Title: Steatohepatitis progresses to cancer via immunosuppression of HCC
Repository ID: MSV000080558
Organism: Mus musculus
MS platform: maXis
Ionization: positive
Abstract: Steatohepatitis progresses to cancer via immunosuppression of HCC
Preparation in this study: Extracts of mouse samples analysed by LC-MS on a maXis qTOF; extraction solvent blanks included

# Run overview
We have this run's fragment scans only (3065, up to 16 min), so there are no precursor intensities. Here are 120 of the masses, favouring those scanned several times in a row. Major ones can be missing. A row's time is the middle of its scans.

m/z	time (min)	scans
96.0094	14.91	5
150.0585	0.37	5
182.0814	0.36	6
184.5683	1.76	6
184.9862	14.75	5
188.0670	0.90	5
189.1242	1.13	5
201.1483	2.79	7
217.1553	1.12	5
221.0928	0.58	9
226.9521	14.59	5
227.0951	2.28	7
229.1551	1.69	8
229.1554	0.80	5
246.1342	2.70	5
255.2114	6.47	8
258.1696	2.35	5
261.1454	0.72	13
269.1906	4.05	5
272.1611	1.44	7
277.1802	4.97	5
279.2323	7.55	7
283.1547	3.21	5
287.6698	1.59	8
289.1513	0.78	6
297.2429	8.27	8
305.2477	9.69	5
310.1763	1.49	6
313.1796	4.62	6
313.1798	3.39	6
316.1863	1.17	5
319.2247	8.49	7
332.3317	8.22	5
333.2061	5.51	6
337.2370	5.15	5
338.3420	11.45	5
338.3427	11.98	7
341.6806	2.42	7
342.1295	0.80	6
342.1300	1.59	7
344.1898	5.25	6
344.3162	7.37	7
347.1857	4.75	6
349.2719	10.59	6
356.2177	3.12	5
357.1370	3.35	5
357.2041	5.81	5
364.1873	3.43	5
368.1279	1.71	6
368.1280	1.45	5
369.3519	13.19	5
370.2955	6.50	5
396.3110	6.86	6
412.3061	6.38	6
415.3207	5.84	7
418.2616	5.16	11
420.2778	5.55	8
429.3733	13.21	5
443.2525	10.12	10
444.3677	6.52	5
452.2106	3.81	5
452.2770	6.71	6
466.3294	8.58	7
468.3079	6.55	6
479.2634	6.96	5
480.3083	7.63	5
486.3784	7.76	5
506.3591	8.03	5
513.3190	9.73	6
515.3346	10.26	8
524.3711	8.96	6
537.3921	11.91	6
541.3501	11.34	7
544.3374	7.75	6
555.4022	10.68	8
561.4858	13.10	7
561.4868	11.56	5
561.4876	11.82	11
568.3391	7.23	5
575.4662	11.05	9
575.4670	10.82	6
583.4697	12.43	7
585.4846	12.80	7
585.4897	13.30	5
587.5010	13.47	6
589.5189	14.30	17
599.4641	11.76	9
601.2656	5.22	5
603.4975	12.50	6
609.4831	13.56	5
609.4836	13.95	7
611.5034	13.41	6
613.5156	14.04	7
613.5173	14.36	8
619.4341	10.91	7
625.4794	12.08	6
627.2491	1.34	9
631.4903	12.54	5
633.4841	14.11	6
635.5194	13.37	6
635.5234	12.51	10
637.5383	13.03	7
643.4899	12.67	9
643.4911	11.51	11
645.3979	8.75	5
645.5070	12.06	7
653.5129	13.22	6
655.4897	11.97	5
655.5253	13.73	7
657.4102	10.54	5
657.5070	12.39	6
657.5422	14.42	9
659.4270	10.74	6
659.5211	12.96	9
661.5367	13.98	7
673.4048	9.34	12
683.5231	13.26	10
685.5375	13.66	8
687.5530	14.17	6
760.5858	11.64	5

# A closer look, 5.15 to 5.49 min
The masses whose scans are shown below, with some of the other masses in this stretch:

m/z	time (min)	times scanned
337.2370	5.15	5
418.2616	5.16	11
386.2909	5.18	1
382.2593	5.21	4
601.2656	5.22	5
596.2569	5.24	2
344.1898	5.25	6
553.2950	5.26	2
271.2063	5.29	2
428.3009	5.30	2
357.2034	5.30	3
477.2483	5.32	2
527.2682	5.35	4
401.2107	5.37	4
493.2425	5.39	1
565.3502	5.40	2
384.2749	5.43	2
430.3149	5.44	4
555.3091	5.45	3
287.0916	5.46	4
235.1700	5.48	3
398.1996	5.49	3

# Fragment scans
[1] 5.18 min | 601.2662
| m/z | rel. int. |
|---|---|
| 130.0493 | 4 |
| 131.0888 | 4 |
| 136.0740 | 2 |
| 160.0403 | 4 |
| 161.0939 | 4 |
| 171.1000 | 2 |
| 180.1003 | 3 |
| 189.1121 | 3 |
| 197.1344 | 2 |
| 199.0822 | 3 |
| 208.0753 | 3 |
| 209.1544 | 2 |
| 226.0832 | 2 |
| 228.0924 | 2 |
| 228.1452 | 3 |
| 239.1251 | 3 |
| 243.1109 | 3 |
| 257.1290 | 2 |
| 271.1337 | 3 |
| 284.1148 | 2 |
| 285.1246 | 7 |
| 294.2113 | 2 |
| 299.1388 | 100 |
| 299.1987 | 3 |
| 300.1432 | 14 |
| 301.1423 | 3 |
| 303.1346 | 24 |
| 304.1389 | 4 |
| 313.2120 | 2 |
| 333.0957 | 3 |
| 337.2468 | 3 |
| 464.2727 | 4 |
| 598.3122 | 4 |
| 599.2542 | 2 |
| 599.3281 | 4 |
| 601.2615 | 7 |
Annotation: C33H37N4O7+; most likely C33H36N4O7 as [M+H]+. No structure assigned.
Annotated peaks:
  m/z 601.2615 precursor
  m/z 303.1346 C16H19N2O4+
  m/z 299.1388 C17H19N2O3+
  m/z 285.1246 C16H17N2O3+
  m/z 160.0403 C9H6NO2+

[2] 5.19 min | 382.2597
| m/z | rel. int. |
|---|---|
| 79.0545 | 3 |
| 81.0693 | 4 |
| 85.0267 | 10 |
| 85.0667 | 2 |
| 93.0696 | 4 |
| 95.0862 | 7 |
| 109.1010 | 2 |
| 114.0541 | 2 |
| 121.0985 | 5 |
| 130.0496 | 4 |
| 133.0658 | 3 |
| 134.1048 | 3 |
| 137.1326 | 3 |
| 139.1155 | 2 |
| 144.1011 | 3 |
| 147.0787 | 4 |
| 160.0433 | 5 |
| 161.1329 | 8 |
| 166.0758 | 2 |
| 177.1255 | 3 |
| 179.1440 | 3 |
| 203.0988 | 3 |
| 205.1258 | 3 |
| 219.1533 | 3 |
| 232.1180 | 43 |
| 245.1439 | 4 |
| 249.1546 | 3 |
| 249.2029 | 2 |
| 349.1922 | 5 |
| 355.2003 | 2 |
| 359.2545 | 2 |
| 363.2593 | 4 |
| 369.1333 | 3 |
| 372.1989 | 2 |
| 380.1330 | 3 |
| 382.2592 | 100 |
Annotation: Ion formula probably C21H36NO5+. A better scan would help confirm this.
Annotated peaks:
  m/z 232.1180 C10H18NO5+
  m/z 179.1440 C12H19O+
  m/z 161.1329 C12H17+
  m/z 144.1011 C7H14NO2+
  m/z 137.1326 C10H17+
  m/z 133.0658 C9H9O+
  m/z 130.0496 C5H8NO3+
  m/z 114.0541 C5H8NO2+
  m/z 109.1010 C8H13+
  m/z 95.0862 C7H11+
  m/z 93.0696 C7H9+
  m/z 81.0693 C6H9+
  m/z 79.0545 C6H7+

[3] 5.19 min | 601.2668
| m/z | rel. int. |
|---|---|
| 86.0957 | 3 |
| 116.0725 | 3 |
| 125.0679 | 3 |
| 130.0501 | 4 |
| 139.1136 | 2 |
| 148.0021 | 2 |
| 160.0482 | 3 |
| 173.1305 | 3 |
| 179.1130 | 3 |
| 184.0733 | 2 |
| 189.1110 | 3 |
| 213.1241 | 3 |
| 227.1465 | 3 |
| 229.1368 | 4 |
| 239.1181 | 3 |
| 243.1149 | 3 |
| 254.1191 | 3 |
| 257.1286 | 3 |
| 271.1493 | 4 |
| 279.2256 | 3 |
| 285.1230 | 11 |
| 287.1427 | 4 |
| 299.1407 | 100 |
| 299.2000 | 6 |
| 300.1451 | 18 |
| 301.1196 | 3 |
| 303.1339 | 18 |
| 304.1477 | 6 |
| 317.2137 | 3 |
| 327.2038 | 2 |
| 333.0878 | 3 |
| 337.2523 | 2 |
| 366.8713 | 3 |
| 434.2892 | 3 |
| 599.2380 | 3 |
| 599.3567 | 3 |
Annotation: C33H37N4O7+; most likely C33H36N4O7 as [M+H]+. No structure assigned.
Annotated peaks:
  m/z 303.1339 C16H19N2O4+
  m/z 299.2000 C20H27O2+
  m/z 299.1407 C17H19N2O3+
  m/z 287.1427 C21H19O+
  m/z 285.1230 C16H17N2O3+

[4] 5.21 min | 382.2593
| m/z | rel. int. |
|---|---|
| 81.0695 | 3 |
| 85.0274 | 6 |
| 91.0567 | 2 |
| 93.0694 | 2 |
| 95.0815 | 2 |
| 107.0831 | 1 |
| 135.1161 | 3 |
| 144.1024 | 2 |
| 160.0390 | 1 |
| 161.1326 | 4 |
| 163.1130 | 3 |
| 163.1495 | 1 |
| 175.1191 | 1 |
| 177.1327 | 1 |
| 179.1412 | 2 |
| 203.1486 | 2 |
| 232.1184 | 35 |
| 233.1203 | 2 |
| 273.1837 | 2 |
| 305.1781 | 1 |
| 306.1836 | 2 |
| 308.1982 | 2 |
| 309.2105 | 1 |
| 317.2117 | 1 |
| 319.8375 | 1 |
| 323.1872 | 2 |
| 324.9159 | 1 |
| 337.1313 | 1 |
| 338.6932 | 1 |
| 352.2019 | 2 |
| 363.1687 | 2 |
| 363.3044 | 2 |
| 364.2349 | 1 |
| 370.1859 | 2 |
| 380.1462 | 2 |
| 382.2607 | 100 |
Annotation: Ion formula probably C21H36NO5+. A better scan would help confirm this.
Annotated peaks:
  m/z 382.2607 precursor
  m/z 323.1872 C18H27O5+ (C3H9N lost)
  m/z 317.2117 C20H29O3+
  m/z 273.1837 C18H25O2+
  m/z 232.1184 C10H18NO5+
  m/z 161.1326 C12H17+
  m/z 144.1024 C7H14NO2+
  m/z 135.1161 C10H15+
  m/z 93.0694 C7H9+
  m/z 81.0695 C6H9+

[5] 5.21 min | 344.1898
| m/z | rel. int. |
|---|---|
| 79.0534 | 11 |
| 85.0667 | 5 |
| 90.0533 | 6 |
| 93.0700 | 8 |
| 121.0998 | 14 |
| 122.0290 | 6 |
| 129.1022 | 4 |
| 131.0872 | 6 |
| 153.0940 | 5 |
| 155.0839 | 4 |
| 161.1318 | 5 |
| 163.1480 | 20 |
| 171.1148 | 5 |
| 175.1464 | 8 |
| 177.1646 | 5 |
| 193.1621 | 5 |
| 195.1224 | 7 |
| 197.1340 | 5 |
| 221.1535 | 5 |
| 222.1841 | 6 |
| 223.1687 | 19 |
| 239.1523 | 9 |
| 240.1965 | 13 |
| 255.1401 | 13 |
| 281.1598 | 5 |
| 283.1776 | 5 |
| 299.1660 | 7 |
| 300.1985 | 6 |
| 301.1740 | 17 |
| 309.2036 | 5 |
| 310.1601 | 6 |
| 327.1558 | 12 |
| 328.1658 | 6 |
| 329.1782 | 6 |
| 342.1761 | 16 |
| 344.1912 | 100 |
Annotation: Ion formula probably C17H30NO4S+. A better scan would help confirm this.

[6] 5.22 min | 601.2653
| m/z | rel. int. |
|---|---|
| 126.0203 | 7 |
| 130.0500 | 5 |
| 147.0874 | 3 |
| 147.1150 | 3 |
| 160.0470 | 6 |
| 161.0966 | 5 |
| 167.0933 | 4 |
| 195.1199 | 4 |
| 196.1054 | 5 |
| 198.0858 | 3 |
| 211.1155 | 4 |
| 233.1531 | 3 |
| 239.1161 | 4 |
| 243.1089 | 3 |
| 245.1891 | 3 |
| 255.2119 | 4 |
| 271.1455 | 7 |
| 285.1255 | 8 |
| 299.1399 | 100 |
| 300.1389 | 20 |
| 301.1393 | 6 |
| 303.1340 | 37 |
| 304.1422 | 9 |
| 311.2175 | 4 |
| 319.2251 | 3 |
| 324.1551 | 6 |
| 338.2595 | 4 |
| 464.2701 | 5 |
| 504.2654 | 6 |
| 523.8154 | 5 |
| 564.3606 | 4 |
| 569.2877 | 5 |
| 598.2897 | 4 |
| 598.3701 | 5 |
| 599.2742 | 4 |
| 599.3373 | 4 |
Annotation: Ion formula probably C33H37N4O7+. Likely class: Tetrapyrroles and derivatives.
Annotated peaks:
  m/z 464.2701 C31H34N3O+
  m/z 324.1551 C15H22N3O5+
  m/z 303.1340 C16H19N2O4+
  m/z 300.1389 C21H18NO+
  m/z 299.1399 C17H19N2O3+
  m/z 271.1455 C16H19N2O2+
  m/z 255.2119 C19H27+
  m/z 167.0933 C7H11N4O+
  m/z 161.0966 C11H13O+
  m/z 130.0500 C5H8NO3+

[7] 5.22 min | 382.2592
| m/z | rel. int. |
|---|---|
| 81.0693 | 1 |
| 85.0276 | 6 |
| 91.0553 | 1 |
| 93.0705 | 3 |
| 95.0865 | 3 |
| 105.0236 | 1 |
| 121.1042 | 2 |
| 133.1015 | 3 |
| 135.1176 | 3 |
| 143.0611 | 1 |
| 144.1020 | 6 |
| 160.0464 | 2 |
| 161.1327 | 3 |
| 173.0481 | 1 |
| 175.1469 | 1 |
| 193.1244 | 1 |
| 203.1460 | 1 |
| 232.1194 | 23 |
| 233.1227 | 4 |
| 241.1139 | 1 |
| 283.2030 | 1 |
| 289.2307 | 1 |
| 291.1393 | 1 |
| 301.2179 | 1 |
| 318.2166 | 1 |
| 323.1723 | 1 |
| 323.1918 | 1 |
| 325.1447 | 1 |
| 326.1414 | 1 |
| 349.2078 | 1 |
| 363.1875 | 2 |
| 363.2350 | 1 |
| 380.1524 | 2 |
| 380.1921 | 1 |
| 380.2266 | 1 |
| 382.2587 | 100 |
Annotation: Ion formula probably C21H36NO5+.
Annotated peaks:
  m/z 382.2587 precursor
  m/z 301.2179 C20H29O2+
  m/z 232.1194 C10H18NO5+
  m/z 161.1327 C12H17+
  m/z 144.1020 C7H14NO2+
  m/z 135.1176 C10H15+
  m/z 133.1015 C10H13+
  m/z 95.0865 C7H11+
  m/z 93.0705 C7H9+
  m/z 85.0276 C4H5O2+
  m/z 81.0693 C6H9+

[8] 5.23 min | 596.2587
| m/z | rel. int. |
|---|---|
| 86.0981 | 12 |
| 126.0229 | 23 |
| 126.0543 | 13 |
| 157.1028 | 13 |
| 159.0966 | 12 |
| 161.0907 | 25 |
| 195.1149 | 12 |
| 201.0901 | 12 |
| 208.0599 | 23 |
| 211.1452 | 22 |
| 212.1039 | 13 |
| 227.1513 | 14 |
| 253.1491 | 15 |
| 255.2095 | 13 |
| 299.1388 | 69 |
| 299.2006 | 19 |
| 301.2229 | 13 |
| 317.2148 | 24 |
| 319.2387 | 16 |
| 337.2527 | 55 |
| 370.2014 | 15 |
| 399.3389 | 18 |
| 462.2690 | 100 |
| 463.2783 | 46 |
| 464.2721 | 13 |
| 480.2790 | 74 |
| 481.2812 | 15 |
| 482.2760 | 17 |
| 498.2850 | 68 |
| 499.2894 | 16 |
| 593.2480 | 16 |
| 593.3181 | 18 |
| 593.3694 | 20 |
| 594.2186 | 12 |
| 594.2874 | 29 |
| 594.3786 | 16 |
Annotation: C26H46NO10S2+; most likely C26H45NO10S2 as [M+H]+. No structure assigned. A better scan would help confirm this.
Candidates for C26H45NO10S2 [M+H]+, with the chance of each:
  30% 3-Sulfocholyltaurine, CC(CCC(=O)NCCS(=O)(=O)O)C1CCC2C3C(O)CC4CC(OS(=O)(=O)O)CCC4(C)C3CC(O)C12C
  7% CC(CCC(=O)NCCS(=O)(=O)O)C1CCC2C3C(OS(=O)(=O)O)CC4CC(O)CCC4(C)C3CC(O)C12C
  63% not listed
Annotated peaks:
  m/z 337.2527 C24H33O+
  m/z 317.2148 C17H33O3S+
  m/z 299.2006 C20H27O2+
  m/z 255.2095 C19H27+
  m/z 253.1491 C14H23NOS+•
  m/z 212.1039 C11H16O4+•
  m/z 208.0599 C10H10NO4+
  m/z 201.0901 C13H13O2+
  m/z 126.0543 C6H8NO2+
  m/z 126.0229 C2H8NO3S+

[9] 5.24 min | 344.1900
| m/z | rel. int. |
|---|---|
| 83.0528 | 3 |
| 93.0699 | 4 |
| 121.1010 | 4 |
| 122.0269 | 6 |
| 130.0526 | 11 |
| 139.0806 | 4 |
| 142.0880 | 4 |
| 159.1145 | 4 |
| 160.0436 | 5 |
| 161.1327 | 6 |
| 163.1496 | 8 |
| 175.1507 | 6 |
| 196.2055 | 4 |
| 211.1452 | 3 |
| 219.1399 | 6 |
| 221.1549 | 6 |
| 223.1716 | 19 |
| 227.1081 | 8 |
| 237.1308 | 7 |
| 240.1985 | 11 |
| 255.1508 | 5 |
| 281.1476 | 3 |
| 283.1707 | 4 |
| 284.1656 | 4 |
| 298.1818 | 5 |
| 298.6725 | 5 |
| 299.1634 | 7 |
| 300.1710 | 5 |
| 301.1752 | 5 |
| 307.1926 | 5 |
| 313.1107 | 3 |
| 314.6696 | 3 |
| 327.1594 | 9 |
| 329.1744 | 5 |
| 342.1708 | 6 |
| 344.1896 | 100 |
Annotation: Ion formula probably C17H30NO4S+. A better scan would help confirm this.

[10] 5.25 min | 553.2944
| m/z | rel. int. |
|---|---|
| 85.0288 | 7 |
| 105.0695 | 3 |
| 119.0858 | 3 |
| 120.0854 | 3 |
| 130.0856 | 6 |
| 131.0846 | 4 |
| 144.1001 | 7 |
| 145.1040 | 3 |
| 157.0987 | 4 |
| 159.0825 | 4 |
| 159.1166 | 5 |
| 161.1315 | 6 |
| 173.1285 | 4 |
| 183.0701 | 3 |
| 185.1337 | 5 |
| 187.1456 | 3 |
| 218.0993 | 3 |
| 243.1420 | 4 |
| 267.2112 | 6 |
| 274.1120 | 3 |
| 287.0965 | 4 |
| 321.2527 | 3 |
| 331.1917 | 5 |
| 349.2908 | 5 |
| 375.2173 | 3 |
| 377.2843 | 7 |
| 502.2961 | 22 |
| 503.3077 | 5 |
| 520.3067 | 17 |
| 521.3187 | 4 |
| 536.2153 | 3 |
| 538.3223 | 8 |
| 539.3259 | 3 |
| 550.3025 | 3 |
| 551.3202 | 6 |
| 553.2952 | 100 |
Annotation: By mass alone: 159.1166 C12H15+, 131.0846 C10H11+, 119.0858 C9H11+, 105.0695 C8H9+, 85.0288 C4H5O2+.

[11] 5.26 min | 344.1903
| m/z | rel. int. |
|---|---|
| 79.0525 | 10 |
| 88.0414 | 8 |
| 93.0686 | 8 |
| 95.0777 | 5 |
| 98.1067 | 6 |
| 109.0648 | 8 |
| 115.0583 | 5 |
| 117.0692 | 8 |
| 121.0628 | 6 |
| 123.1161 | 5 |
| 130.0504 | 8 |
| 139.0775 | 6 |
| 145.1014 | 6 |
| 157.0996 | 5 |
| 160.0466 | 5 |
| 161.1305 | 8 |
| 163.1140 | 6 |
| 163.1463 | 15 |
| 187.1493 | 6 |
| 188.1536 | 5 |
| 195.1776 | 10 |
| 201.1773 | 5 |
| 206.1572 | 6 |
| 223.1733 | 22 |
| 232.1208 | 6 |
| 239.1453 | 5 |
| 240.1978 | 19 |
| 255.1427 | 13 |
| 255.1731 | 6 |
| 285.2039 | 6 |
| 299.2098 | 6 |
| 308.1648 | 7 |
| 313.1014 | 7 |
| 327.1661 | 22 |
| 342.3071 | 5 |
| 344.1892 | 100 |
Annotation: Ion formula probably C17H30NO4S+. A better scan would help confirm this.

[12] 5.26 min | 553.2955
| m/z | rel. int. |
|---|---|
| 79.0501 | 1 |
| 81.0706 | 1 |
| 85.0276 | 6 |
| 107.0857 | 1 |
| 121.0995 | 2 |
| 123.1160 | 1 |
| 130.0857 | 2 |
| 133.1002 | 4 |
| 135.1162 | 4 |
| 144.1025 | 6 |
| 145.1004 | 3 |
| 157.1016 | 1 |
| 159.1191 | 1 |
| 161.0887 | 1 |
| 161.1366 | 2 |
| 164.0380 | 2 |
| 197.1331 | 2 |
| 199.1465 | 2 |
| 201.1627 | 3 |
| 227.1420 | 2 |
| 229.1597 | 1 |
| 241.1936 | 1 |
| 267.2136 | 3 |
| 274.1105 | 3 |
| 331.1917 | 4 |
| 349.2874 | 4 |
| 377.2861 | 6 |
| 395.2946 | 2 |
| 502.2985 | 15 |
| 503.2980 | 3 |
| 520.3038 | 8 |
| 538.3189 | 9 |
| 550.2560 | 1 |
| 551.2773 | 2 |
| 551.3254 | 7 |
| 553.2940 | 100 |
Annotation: By mass alone: 157.1016 C12H13+, 145.1004 C11H13+, 144.1025 C7H14NO2+, 135.1162 C10H15+, 123.1160 C9H15+, 107.0857 C8H11+, 85.0276 C4H5O2+, 81.0706 C6H9+.

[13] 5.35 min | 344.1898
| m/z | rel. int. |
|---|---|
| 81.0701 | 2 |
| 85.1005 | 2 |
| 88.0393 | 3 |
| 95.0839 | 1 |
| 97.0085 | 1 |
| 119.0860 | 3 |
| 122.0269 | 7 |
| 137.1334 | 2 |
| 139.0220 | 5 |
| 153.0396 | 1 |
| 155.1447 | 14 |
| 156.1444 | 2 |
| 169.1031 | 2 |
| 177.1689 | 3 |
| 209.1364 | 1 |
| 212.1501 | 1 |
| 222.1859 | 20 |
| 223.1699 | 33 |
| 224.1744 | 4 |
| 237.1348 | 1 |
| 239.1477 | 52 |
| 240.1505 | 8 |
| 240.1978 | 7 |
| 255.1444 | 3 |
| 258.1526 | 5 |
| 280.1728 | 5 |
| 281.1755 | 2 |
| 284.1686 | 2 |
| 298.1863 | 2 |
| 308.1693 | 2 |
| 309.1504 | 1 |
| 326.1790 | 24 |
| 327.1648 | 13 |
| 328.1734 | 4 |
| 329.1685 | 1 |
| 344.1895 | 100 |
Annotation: C17H30NO4S+; most likely C17H29NO4S as [M+H]+. No structure assigned.
Annotated peaks:
  m/z 344.1895 precursor
  m/z 326.1790 C17H28NO3S+ (H2O lost)
  m/z 308.1693 C17H26NO2S+ (2 H2O lost)
  m/z 284.1686 C15H26NO2S+ (C2H4O2 lost)
  m/z 280.1728 C16H26NOS+ (CH2O2 + H2O lost)
  m/z 258.1526 C13H24NO2S+ (C4H6O2 lost)
  m/z 239.1477 C14H23OS+
  m/z 223.1699 C14H23O2+
  m/z 222.1859 C14H24NO+
  m/z 139.0220 C7H7OS+
  m/z 122.0269 C3H8NO2S+
  m/z 119.0860 C9H11+
  m/z 88.0393 C3H6NO2+
  m/z 81.0701 C6H9+

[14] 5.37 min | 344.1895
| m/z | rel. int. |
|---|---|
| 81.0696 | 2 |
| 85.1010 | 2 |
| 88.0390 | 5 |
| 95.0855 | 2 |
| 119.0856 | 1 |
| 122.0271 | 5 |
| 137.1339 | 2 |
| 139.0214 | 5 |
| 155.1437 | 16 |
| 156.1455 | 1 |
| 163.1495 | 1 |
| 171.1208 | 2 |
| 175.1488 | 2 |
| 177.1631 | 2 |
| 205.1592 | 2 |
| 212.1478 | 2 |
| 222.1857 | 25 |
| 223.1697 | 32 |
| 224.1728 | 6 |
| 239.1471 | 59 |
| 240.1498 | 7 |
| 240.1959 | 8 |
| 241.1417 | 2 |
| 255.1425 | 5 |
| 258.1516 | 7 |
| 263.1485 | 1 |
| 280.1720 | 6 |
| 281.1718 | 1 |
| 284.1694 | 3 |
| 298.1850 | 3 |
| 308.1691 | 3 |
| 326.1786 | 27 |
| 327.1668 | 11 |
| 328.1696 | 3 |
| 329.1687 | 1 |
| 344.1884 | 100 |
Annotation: C17H30NO4S+; most likely C17H29NO4S as [M+H]+. No structure assigned.
Annotated peaks:
  m/z 344.1884 precursor
  m/z 326.1786 C17H28NO3S+ (H2O lost)
  m/z 308.1691 C17H26NO2S+ (2 H2O lost)
  m/z 298.1850 C16H28NO2S+ (CH2O2 lost)
  m/z 284.1694 C15H26NO2S+ (C2H4O2 lost)
  m/z 280.1720 C16H26NOS+ (CH2O2 + H2O lost)
  m/z 258.1516 C13H24NO2S+ (C4H6O2 lost)
  m/z 255.1425 C14H23O2S+ (C3H7NO2 lost)
  m/z 240.1959 C14H26NO2+
  m/z 239.1471 C14H23OS+
  m/z 223.1697 C14H23O2+
  m/z 222.1857 C14H24NO+
  m/z 155.1437 C10H19O+
  m/z 139.0214 C7H7OS+
  m/z 122.0271 C3H8NO2S+
  m/z 88.0390 C3H6NO2+

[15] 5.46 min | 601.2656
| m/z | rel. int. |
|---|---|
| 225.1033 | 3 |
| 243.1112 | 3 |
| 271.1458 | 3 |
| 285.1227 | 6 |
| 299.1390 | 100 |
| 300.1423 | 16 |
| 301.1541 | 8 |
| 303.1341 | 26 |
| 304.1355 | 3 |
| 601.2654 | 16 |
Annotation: The ion is C33H37N4O7+. Likely class: Tetrapyrroles and derivatives.
Annotated peaks:
  m/z 601.2654 precursor
  m/z 303.1341 C16H19N2O4+
  m/z 301.1541 C17H21N2O3+
  m/z 299.1390 C17H19N2O3+
  m/z 285.1227 C16H17N2O3+

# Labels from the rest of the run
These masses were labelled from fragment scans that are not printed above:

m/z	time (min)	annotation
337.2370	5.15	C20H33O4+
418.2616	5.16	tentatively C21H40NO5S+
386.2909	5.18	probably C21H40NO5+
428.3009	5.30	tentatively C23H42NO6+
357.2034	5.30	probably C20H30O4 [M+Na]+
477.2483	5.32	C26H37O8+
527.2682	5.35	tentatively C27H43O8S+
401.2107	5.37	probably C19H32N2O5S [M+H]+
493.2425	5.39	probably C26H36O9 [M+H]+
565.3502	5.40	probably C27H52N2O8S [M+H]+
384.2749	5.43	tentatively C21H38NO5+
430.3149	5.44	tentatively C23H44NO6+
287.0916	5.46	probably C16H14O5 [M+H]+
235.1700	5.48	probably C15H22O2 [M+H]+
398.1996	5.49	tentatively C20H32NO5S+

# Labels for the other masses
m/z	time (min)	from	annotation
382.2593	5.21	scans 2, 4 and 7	tentatively C21H36NO5+
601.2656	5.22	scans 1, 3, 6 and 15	probably C33H36N4O7 [M+H]+
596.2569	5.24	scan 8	probably C26H45NO10S2 [M+H]+
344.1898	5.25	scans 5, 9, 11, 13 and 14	probably C17H29NO4S [M+H]+
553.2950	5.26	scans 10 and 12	unlabelled
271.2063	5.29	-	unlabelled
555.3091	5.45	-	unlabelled